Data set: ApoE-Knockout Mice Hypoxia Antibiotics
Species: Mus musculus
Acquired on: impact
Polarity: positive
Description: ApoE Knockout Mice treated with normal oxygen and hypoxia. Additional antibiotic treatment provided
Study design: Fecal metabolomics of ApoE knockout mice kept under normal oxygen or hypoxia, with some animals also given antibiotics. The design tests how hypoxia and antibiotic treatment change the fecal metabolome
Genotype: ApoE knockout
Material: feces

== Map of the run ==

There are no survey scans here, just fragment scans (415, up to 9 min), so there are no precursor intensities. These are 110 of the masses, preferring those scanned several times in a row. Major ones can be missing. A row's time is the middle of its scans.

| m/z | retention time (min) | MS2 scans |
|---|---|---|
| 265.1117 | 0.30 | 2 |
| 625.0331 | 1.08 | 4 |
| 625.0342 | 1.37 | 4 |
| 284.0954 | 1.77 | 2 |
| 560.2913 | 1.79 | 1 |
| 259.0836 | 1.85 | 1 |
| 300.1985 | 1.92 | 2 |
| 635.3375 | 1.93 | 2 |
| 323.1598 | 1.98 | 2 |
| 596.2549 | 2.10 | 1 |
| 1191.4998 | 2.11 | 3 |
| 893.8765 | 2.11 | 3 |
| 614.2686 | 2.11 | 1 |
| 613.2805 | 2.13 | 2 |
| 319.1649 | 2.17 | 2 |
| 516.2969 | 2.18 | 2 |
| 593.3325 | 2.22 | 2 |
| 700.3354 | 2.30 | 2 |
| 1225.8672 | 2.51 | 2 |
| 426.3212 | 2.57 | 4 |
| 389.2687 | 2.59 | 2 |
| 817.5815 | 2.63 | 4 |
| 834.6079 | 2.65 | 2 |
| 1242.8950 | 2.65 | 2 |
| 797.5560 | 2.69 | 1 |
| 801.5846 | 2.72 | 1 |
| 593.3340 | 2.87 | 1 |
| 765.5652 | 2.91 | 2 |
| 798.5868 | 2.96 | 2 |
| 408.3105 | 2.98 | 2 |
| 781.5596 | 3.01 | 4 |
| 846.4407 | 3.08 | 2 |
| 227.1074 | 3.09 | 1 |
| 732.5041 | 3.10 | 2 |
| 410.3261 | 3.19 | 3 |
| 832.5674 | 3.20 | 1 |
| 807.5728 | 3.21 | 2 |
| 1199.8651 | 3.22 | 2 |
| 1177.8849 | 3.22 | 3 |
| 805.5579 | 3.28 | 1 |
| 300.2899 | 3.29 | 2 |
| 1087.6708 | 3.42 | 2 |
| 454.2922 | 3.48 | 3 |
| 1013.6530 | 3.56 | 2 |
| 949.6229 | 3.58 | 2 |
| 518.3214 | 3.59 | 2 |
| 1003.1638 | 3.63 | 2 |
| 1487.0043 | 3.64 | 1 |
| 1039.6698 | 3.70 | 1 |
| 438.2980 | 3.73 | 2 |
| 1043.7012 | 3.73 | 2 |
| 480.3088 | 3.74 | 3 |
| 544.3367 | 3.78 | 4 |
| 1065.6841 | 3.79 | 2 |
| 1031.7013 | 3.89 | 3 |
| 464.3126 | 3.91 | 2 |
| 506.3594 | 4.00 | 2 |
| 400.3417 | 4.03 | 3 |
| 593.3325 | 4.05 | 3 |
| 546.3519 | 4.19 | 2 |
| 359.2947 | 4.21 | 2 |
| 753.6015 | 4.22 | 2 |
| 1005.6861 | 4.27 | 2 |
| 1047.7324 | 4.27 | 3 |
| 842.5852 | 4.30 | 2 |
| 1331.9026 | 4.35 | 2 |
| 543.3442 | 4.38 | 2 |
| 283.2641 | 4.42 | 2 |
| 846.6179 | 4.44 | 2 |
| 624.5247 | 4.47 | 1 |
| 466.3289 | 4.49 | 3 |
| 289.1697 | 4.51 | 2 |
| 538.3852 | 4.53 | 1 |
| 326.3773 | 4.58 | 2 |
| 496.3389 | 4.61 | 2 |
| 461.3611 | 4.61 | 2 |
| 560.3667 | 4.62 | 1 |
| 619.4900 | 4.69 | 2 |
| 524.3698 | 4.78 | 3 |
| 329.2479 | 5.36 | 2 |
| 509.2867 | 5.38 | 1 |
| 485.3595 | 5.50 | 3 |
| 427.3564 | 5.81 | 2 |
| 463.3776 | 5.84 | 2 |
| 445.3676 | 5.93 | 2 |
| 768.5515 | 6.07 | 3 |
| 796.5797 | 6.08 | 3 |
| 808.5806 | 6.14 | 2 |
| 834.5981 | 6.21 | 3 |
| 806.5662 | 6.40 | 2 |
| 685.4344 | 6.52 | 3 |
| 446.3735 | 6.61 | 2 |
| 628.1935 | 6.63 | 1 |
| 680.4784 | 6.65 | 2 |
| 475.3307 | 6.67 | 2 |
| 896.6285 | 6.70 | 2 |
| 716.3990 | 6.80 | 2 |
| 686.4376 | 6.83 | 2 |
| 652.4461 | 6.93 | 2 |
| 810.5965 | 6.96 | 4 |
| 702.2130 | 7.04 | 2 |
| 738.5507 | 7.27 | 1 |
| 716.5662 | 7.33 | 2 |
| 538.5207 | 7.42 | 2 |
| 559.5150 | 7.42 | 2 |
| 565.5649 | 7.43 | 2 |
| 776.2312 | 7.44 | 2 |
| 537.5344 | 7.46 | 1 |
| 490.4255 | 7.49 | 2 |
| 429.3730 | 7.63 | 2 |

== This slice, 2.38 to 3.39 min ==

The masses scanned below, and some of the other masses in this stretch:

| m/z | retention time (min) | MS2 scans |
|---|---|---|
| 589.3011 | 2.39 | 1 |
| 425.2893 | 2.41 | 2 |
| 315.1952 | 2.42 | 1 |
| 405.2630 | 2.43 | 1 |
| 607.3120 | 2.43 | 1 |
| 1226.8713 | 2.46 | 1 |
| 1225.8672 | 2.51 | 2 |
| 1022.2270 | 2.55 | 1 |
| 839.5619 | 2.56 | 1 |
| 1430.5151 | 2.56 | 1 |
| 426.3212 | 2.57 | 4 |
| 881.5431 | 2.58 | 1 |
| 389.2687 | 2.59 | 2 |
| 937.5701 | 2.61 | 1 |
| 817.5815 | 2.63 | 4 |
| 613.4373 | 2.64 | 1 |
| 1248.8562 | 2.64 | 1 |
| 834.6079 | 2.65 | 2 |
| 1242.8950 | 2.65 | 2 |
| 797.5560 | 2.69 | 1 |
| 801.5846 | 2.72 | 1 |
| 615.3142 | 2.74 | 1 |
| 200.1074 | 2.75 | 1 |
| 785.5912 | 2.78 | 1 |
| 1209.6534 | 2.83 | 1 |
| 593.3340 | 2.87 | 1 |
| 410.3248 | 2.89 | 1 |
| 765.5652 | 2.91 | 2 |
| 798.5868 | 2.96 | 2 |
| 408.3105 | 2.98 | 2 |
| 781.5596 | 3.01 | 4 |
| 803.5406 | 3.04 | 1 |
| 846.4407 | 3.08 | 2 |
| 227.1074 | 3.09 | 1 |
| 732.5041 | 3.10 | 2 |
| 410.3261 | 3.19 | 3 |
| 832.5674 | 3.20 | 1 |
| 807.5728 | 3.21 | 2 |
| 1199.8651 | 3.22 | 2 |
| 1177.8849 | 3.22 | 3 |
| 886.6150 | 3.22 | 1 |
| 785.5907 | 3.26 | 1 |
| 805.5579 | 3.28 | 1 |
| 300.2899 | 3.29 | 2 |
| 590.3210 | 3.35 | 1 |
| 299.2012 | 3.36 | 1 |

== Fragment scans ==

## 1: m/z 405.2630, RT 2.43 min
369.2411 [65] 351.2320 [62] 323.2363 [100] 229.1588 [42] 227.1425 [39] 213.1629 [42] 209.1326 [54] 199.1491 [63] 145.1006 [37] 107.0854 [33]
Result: Likely formula C24H36O5 ([M+H]+, ion C24H37O5+). (p = 0.91). Likely class: Steroids and steroid derivatives.
Ranked candidates for C24H36O5 [M+H]+:
  9% 7beta-hydroxy-3,12-dioxo-5beta-cholan-24-oate, CC(CCC(=O)O)C1CCC2C3C(O)CC4CC(=O)CCC4(C)C3CC(=O)C12C
  4% 3alpha-Hydroxy-11,12-dioxo-5beta-cholan-24-oic Acid, CC(CCC(=O)O)C1CCC2C3CCC4CC(O)CCC4(C)C3C(=O)C(=O)C12C
  87% none of these
Fragment ions:
  107.0854 = C8H11+
  145.1006 = C11H13+
  199.1491 = C15H19+
  209.1326 = C16H17+
  213.1629 = C16H21+
  227.1425 = C16H19O+
  229.1588 = C16H21O+
  323.2363 = C23H31O+
  351.2320 = C24H31O2+ loss of 3 H2O
  369.2411 = C24H33O3+ loss of 2 H2O

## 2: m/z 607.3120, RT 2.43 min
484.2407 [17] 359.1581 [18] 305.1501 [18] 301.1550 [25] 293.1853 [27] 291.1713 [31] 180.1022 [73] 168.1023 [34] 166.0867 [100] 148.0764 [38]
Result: Likely formula C33H42N4O7 ([M+H]+, ion C33H43N4O7+). (p = 0.80). Likely class: Tetrapyrroles and derivatives.
Fragment ions:
  148.0764 = C9H10NO+
  166.0867 = C9H12NO2+
  168.1023 = C9H14NO2+
  180.1022 = C10H14NO2+
  291.1713 = C16H23N2O3+
  293.1853 = C16H25N2O3+
  301.1550 = C17H21N2O3+
  305.1501 = C16H21N2O4+
  484.2407 = C26H34N3O6+

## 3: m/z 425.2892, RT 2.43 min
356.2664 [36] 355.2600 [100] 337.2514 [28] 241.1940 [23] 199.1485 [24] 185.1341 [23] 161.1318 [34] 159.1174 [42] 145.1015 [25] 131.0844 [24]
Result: Likely formula C24H40O6 ([M+H]+, ion C24H41O6+). (p = 0.86). Likely class: Steroids and steroid derivatives.
Fragment ions:
  131.0844 = C10H11+
  145.1015 = C11H13+
  159.1174 = C12H15+
  161.1318 = C12H17+
  185.1341 = C14H17+
  199.1485 = C15H19+

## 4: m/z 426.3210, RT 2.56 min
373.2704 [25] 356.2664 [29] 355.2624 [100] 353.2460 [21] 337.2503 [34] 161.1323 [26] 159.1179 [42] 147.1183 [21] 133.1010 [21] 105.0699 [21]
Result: Likely Muricholic acid, CC(CCC(=O)O)C1CCC2C3C(O)C(O)C4CC(O)CCC4(C)C3CCC12C (C24H40O5, [M+NH4]+). (p = 0.71).
Ranked candidates for C24H40O5 [M+NH4]+:
  71% Muricholic acid, CC(CCC(=O)O)C1CCC2C3C(O)C(O)C4CC(O)CCC4(C)C3CCC12C
  5% CC(CCC(=O)O)C1CCC2C3C(O)CC4CC(O)CCC4(C)C3C(O)CC12C
  24% none of these
Fragment ions:
  105.0699 = C8H9+
  133.1010 = C10H13+
  147.1183 = C11H15+
  159.1179 = C12H15+
  161.1323 = C12H17+
  337.2503 = C24H33O+
  355.2624 = C24H35O2+
  373.2704 = C24H37O3+ loss of 2 H2O + NH3

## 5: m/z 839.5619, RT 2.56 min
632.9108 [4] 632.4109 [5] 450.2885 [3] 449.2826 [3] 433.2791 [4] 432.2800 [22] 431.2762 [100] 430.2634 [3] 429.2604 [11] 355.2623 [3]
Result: Appears at about the same time as scan 4, and the two masses fit one molecule, C24H40O5, as [M+NH4]+ there and [2M+Na]+ here. The ion is then C48H80NaO10+.

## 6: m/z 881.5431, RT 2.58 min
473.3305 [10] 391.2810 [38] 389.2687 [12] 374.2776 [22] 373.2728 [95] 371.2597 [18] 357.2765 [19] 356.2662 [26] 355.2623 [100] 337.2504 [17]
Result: Ion formula probably C49H78NaO12+. Another ion of the same compound would help confirm this. (p = 0.69).
Fragment ions:
  371.2597 = C24H35O3+
  473.3305 = C29H45O5+

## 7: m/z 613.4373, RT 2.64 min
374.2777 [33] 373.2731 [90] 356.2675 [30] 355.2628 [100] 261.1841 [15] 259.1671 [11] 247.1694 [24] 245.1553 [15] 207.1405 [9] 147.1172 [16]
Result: Fragments with one fitting formula: 147.1172 C11H15+. Formula: undetermined. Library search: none.

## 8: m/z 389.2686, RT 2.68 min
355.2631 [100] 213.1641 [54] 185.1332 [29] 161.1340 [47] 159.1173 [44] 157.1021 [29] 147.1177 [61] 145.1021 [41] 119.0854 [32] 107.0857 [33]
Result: The ion is C24H37O4+. (p = 1.00). Likely class: Steroids and steroid derivatives.
Fragment ions:
  107.0857 = C8H11+
  119.0854 = C9H11+
  145.1021 = C11H13+
  147.1177 = C11H15+
  157.1021 = C12H13+
  159.1173 = C12H15+
  161.1340 = C12H17+
  185.1332 = C14H17+
  213.1641 = C16H21+

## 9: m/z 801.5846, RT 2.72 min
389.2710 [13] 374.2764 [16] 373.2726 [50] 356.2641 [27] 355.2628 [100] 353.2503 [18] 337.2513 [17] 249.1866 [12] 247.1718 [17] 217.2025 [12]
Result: Likely formula C48H80O9 ([M+H]+, ion C48H81O9+). A better scan would help confirm this. (p = 0.71).
Ranked candidates for C48H80O9 [M+H]+:
  25% CC(CCC(=O)O)C1CCC(C)C2C(O)CC3CC(OC(=O)CCC(C)C4CCC5C6C(O)CC7CC(O)CCC7(C)C6CC(O)C45C)CCC3(C)C2CC(O)C1
  75% none of these
Fragment ions:
  249.1866 = C16H25O2+
  337.2513 = C24H33O+
  355.2628 = C24H35O2+
  373.2726 = C24H37O3+
  389.2710 = C24H37O4+

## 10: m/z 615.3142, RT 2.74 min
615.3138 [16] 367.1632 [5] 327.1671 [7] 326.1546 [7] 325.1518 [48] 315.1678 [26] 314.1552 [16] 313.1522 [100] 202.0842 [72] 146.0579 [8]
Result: Tentatively Urobilinogen, CCC1=C(C)C(Cc2[nH]c(Cc3[nH]c(CC4NC(=O)C(C)=C4CC)c(C)c3CCC(=O)O)c(CCC(=O)O)c2C)NC1=O (C33H44N4O6, [M+Na]+). (p = 0.57). Likely class: Tetrapyrroles and derivatives.
Ranked candidates for C33H44N4O6 [M+Na]+:
  57% Urobilinogen, CCC1=C(C)C(Cc2[nH]c(Cc3[nH]c(CC4NC(=O)C(C)=C4CC)c(C)c3CCC(=O)O)c(CCC(=O)O)c2C)NC1=O
  16% CCC1=C(C)C(Cc2[nH]c(Cc3[nH]c(CC4NC(=O)C(CC)=C4C)c(C)c3CCC(=O)O)c(CCC(=O)O)c2C)NC1=O
  27% none of these
Fragment ions:
  146.0579 = C7H9NNaO+
  615.3138 = C33H44N4NaO6+ precursor

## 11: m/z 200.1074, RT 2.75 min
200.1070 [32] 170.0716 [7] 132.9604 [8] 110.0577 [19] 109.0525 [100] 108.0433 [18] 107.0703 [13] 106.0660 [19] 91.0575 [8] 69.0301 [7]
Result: Likely formula C13H13NO ([M+H]+, ion C13H14NO+). (p = 0.93). Likely class: Benzene and substituted derivatives. A better scan would help confirm this.
Fragment ions:
  106.0660 = C7H8N+ loss of C6H6O
  108.0433 = C6H6NO+ loss of C7H8

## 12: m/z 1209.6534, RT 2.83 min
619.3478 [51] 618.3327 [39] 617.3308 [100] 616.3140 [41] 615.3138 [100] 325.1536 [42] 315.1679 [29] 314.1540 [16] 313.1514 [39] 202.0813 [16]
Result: Ion formula probably C66H88N8NaO12+. What was isolated is the M+2 isotope of that ion.

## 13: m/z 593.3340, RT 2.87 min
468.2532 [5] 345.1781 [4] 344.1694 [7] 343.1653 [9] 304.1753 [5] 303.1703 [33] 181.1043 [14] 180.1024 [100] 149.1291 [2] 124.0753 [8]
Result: Tentatively Urobilinogen, CCC1=C(C)C(Cc2[nH]c(Cc3[nH]c(CC4NC(=O)C(C)=C4CC)c(C)c3CCC(=O)O)c(CCC(=O)O)c2C)NC1=O (C33H44N4O6, [M+H]+). (p = 0.62). Likely class: Tetrapyrroles and derivatives.
Ranked candidates for C33H44N4O6 [M+H]+:
  62% Urobilinogen, CCC1=C(C)C(Cc2[nH]c(Cc3[nH]c(CC4NC(=O)C(C)=C4CC)c(C)c3CCC(=O)O)c(CCC(=O)O)c2C)NC1=O
  6% CCC1=C(C)C(Cc2[nH]c(Cc3[nH]c(CC4NC(=O)C(CC)=C4C)c(C)c3CCC(=O)O)c(CCC(=O)O)c2C)NC1=O
  32% none of these
Fragment ions:
  124.0753 = C7H10NO+
  180.1024 = C10H14NO2+
  303.1703 = C17H23N2O3+
  343.1653 = C19H23N2O4+

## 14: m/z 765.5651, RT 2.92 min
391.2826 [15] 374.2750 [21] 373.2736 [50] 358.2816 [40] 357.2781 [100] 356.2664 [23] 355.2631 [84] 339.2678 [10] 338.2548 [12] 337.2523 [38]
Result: Ion formula probably C48H77O7+. (p = 0.76).
Fragment ions:
  337.2523 = C24H33O+
  339.2678 = C24H35O+
  355.2631 = C24H35O2+
  357.2781 = C24H37O2+
  373.2736 = C24H37O3+
  391.2826 = C24H39O4+

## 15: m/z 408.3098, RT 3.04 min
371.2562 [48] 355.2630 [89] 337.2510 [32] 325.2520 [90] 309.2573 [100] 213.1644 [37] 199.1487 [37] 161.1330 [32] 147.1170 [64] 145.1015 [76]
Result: [M+NH4]+ of C24H38O4; probably 12-Ketolithocholic acid, CC(CCC(=O)O)C1CCC2C3CCC4CC(O)CCC4(C)C3CC(=O)C12C or a near isomer. (p = 0.86). Likely class: Steroids and steroid derivatives.
Ranked candidates for C24H38O4 [M+NH4]+:
  39% 12-Ketolithocholic acid, CC(CCC(=O)O)C1CCC2C3CCC4CC(O)CCC4(C)C3CC(=O)C12C
  8% 7alpha-hydroxy-3-oxo-5beta-cholan-24-oate, CC(CCC(=O)O)C1CCC2C3C(O)CC4CC(=O)CCC4(C)C3CCC12C
  5% 7beta-Hydroxy-12-oxo-5beta-cholan-24-oic Acid, CC(CCC(=O)O)C1CCC2C3C(O)CC4CCCCC4(C)C3CC(=O)C12C
  3% CC(CCC(=O)O)C1CCC2C3CC(=O)C4CC(O)CCC4(C)C3CCC12C
  45% none of these
Fragment ions:
  145.1015 = C11H13+
  147.1170 = C11H15+
  161.1330 = C12H17+
  199.1487 = C15H19+
  213.1644 = C16H21+
  309.2573 = C23H33+
  325.2520 = C23H33O+
  337.2510 = C24H33O+
  355.2630 = C24H35O2+ loss of 2 H2O + NH3

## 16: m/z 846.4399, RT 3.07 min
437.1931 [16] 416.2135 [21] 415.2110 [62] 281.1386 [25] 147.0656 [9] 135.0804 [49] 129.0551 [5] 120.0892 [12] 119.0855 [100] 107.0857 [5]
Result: Ion formula probably C48H64NO12+. Another ion of the same compound would help confirm this. (p = 0.73).
Fragment ions:
  107.0857 = C8H11+
  119.0855 = C9H11+
  129.0551 = C6H9O3+
  135.0804 = C9H11O+
  147.0656 = C6H11O4+
  281.1386 = C15H21O5+
  415.2110 = C24H31O6+

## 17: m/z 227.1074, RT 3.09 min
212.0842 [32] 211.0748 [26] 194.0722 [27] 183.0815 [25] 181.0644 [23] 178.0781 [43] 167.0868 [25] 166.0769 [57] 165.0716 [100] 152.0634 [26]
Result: The ion is C15H15O2+. (p = 1.00). Likely class: Stilbenes.
Fragment ions:
  167.0868 = C13H11+ loss of C2H4O2
  181.0644 = C13H9O+ loss of C2H6O
  183.0815 = C13H11O+ loss of C2H4O
  211.0748 = C14H11O2+ loss of CH4

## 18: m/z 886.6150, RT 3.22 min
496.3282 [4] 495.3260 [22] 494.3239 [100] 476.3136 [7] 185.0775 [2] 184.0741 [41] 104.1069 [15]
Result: Ion formula probably C48H89NO11P+. A better scan would help confirm this. (p = 0.75).
Fragment ions:
  104.1069 = C5H14NO+
  494.3239 = C24H49NO7P+

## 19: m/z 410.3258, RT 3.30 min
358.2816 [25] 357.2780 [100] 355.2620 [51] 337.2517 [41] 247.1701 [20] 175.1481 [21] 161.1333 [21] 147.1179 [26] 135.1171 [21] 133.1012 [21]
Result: [M+NH4]+ of C24H40O4; probably Deoxycholic acid, CC(CCC(=O)O)C1CCC2C3CCC4CC(O)CCC4(C)C3CC(O)C12C or a near isomer. (p = 0.90). Likely class: Steroids and steroid derivatives.
Ranked candidates for C24H40O4 [M+NH4]+:
  15% Deoxycholic acid, CC(CCC(=O)O)C1CCC2C3CCC4CC(O)CCC4(C)C3CC(O)C12C
  11% Hyodeoxycholic acid, CC(CCC(=O)O)C1CCC2C3CC(O)C4CC(O)CCC4(C)C3CCC12C
  7% ChenoDeoxyCholic acid, CC(CCC(=O)O)C1CCC2C3C(O)CC4CC(O)CCC4(C)C3CCC12C
  6% CC1CCC2(C)C(C1)CC(O)C1C3CCC(C(C)CCC(=O)O)C3C(O)CC12
  4% CC(CCC(=O)O)C1CCC2C3CCC4CC(O)CCC4(C)C3C(O)CC12C
  57% none of these
Fragment ions:
  133.1012 = C10H13+
  135.1171 = C10H15+
  147.1179 = C11H15+
  161.1333 = C12H17+
  175.1481 = C13H19+
  357.2780 = C24H37O2+ loss of 2 H2O + NH3

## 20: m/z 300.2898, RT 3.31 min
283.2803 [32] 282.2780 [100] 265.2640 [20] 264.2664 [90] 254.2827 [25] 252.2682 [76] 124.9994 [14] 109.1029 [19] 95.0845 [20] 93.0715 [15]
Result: A weak lead: SPB 18:1;O2, C18H37NO2, [M+H]+. (p = 0.58).
Fragment ions:
  95.0845 = C7H11+
  252.2682 = C17H34N+ loss of CH4O2
  254.2827 = C17H36N+ loss of CH2O2
  264.2664 = C18H34N+ loss of 2 H2O
  282.2780 = C18H36NO+ loss of H2O

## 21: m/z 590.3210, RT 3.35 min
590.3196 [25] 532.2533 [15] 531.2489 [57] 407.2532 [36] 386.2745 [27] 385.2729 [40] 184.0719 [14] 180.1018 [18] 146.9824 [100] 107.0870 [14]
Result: A weak lead: LPC 22:6, C30H50NO7P, [M+Na]+. (p = 0.53).
Fragment ions:
  107.0870 = C8H11+
  146.9824 = C2H5NaO4P+
  180.1018 = C10H14NO2+
  531.2489 = C27H41NaO7P+ loss of C3H9N
  590.3196 = C30H50NNaO7P+ precursor

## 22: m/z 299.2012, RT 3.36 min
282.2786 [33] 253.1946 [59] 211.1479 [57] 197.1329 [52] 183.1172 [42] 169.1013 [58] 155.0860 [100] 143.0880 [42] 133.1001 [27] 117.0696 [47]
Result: The ion is C20H27O2+. A better scan would help confirm this. (p = 0.98).
Fragment ions:
  117.0696 = C9H9+
  133.1001 = C10H13+
  155.0860 = C12H11+
  169.1013 = C13H13+
  183.1172 = C14H15+
  197.1329 = C15H17+
  211.1479 = C16H19+ loss of C4H8O2
  253.1946 = C19H25+ loss of CH2O2

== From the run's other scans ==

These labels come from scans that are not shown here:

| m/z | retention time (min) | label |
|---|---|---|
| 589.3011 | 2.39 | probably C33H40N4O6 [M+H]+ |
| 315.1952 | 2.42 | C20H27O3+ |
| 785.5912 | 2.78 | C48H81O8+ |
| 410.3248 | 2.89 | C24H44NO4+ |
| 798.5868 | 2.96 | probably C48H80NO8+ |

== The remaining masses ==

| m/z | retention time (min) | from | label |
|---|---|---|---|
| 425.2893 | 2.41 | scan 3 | probably C24H40O6 [M+H]+ |
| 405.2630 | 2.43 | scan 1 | probably C24H36O5 [M+H]+ |
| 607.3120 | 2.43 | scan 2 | probably C33H42N4O7 [M+H]+ |
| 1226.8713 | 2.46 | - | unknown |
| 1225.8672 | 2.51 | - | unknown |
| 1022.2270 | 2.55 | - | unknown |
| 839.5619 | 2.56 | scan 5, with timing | probably [2M+Na]+ of the molecule that gives 426.3212 (likely Muricholic acid) |
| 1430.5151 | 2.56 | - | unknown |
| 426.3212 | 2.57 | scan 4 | likely Muricholic acid, C24H40O5 [M+NH4]+ |
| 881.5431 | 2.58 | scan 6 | tentatively C49H78NaO12+ |
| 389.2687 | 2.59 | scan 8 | C24H37O4+ |
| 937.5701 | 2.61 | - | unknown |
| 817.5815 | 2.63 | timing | probably [2M+H]+ of the molecule that gives 426.3212 (likely Muricholic acid) |
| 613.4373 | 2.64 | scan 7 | unknown |
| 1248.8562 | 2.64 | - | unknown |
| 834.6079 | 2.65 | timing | probably [2M+NH4]+ of the molecule that gives 426.3212 (likely Muricholic acid) |
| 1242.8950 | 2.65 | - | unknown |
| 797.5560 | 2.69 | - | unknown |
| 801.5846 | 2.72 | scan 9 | probably C48H80O9 [M+H]+ |
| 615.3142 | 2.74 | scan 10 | tentatively Urobilinogen, C33H44N4O6 [M+Na]+ |
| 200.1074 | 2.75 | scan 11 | probably C13H13NO [M+H]+ |
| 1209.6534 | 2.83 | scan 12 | perhaps an isotope peak of C66H88N8NaO12+ |
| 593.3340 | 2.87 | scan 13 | tentatively Urobilinogen, C33H44N4O6 [M+H]+ |
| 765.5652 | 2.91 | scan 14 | tentatively C48H77O7+ |
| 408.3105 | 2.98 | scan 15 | likely 12-Ketolithocholic acid or an isomer, C24H38O4 [M+NH4]+ |
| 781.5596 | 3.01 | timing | probably [2M+H]+ of the molecule that gives 408.3105 (likely 12-Ketolithocholic acid or an isomer) |
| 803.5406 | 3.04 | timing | probably [2M+Na]+ of the molecule that gives 408.3105 (likely 12-Ketolithocholic acid or an isomer) |
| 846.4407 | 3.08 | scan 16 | tentatively C48H64NO12+ |
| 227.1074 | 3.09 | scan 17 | C15H15O2+ |
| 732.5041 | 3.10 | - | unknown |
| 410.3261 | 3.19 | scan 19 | likely Deoxycholic acid or an isomer, C24H40O4 [M+NH4]+ |
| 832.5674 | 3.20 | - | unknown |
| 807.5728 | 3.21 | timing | probably [2M+Na]+ of the molecule that gives 410.3261 (likely Deoxycholic acid or an isomer) |
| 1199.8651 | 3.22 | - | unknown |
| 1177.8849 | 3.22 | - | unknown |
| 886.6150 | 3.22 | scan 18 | tentatively C48H89NO11P+ |
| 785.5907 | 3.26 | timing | probably [2M+H]+ of the molecule that gives 410.3261 (likely Deoxycholic acid or an isomer) |
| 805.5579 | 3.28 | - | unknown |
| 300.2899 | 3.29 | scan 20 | tentatively SPB 18:1;O2, C18H37NO2 [M+H]+ |
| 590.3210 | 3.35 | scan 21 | tentatively LPC 22:6, C30H50NO7P [M+Na]+ |
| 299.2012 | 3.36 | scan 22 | probably C20H27O2+ |

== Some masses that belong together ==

- At 2.57 min, 4 masses probably come from one molecule, likely Muricholic acid (C24H40O5): 426.3212 [M+NH4]+, 817.5815 [2M+H]+, 839.5619 [2M+Na]+ and 834.6079 [2M+NH4]+.
- At 2.98 min, 3 masses probably come from one molecule, likely 12-Ketolithocholic acid or an isomer (C24H38O4): 408.3105 [M+NH4]+, 781.5596 [2M+H]+ and 803.5406 [2M+Na]+.
- At 3.19 min, 3 masses probably come from one molecule, likely Deoxycholic acid or an isomer (C24H40O4): 410.3261 [M+NH4]+, 785.5907 [2M+H]+ and 807.5728 [2M+Na]+.